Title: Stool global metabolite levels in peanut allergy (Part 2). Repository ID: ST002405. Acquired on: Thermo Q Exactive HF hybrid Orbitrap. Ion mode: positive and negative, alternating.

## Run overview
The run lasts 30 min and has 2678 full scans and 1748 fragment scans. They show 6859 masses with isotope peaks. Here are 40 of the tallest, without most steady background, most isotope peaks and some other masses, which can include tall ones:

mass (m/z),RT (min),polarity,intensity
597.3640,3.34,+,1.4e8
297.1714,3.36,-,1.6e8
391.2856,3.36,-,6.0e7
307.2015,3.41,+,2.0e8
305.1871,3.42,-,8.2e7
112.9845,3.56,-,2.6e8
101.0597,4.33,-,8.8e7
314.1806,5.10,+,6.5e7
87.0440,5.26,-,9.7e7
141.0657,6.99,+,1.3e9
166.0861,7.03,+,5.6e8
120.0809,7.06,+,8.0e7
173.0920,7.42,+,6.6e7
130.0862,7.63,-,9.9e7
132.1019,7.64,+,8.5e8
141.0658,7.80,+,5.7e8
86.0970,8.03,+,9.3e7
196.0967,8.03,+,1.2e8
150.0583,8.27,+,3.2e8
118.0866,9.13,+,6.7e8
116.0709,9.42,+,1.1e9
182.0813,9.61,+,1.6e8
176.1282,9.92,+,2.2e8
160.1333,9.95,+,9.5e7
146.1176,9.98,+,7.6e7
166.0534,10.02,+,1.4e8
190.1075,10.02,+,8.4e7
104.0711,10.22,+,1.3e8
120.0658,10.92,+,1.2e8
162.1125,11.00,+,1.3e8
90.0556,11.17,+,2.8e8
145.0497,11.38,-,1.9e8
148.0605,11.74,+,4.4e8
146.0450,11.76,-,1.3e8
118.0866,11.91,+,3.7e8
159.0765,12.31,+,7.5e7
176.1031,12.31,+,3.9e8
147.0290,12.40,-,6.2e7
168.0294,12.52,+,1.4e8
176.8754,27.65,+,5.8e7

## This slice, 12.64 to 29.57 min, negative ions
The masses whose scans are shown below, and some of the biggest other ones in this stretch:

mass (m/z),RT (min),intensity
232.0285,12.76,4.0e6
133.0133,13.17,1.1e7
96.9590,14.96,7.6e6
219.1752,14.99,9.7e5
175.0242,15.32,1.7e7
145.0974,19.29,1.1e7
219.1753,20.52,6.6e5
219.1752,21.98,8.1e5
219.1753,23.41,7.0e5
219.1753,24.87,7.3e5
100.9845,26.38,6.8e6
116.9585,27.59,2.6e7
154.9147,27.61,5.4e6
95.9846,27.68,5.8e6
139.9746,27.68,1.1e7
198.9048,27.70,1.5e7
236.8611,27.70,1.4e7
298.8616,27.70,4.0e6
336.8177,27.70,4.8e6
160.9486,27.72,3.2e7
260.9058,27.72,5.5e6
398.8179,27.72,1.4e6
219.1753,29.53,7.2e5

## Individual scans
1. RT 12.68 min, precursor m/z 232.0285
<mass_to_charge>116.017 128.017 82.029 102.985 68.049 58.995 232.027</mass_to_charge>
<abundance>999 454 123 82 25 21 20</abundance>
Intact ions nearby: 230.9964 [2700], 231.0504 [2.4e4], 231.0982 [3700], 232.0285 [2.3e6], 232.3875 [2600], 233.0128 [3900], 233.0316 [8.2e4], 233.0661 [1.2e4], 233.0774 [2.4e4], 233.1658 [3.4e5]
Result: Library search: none. Candidate ion formulas, none certain: C8H10NO5S-, score 0.76. The first would be C8H11NO5S as [M-H]-. If C8H10NO5S-: assigned product ions: 128.017 C5H6NOS-, 116.017 C4H6NOS-, 102.985 C3H3O2S-.

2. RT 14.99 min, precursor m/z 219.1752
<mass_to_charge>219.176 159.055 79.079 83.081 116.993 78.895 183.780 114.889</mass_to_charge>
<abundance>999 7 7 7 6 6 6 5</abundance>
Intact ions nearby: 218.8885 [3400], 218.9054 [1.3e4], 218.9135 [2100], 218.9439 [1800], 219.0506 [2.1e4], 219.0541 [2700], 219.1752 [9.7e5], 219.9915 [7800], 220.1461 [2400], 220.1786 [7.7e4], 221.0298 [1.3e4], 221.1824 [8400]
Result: Tentative composition C15H23O-. A better scan would help confirm this.

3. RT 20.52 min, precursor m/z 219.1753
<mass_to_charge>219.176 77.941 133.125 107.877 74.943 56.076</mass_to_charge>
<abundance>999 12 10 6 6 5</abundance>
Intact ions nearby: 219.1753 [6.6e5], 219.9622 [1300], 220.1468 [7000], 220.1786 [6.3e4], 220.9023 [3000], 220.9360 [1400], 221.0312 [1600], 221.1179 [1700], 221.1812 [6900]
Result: Tentative composition C15H23O-.

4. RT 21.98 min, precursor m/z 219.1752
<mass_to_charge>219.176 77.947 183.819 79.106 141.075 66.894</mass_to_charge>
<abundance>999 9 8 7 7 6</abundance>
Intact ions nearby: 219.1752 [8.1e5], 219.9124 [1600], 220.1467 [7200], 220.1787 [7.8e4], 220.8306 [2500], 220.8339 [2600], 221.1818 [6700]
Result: Tentative composition C15H23O-.

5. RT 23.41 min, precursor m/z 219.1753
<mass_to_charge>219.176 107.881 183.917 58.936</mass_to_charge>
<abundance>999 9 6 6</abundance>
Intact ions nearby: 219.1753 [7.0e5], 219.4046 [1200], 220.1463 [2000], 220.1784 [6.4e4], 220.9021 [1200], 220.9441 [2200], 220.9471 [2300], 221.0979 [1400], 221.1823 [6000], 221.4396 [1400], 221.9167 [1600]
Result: Tentative composition C15H23O-.

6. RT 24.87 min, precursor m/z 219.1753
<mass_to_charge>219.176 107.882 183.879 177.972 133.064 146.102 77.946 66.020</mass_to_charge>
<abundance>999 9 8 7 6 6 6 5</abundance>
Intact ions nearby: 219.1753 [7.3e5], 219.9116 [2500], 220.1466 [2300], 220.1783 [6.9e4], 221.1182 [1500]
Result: Tentative composition C15H23O-. A better scan would help confirm this.

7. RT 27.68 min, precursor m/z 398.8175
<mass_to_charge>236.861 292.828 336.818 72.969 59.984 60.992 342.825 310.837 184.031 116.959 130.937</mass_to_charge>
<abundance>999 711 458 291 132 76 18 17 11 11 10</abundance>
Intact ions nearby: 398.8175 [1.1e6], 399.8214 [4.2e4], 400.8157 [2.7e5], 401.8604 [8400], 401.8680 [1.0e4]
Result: Reads as inorganic or metal-containing ion. Confidence 0.80.

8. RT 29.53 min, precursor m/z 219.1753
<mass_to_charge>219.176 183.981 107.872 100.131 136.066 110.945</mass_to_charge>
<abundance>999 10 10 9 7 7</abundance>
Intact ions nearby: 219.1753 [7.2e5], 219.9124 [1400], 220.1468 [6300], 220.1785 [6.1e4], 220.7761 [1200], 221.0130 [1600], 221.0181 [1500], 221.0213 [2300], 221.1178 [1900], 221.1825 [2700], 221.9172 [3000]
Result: Tentative composition C15H23O-. A better scan would help confirm this.

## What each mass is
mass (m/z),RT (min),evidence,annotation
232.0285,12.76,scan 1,not assigned
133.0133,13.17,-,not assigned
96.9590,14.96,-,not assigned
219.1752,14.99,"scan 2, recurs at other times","tentatively C15H23O- (perhaps background, or a peak's tail)"
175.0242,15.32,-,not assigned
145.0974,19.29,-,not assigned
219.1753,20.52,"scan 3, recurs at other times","tentatively C15H23O- (perhaps background, or a peak's tail)"
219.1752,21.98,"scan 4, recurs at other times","tentatively C15H23O- (perhaps background, or a peak's tail)"
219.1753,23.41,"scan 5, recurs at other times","tentatively C15H23O- (perhaps background, or a peak's tail)"
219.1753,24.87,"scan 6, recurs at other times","tentatively C15H23O- (perhaps background, or a peak's tail)"
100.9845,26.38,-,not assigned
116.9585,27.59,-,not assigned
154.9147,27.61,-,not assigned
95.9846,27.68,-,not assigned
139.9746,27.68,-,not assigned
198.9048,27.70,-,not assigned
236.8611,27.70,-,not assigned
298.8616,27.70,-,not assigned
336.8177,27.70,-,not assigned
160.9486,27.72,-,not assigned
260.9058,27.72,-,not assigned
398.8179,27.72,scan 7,probably an inorganic or metal-containing ion
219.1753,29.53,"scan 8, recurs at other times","tentatively C15H23O- (perhaps background, or a peak's tail)"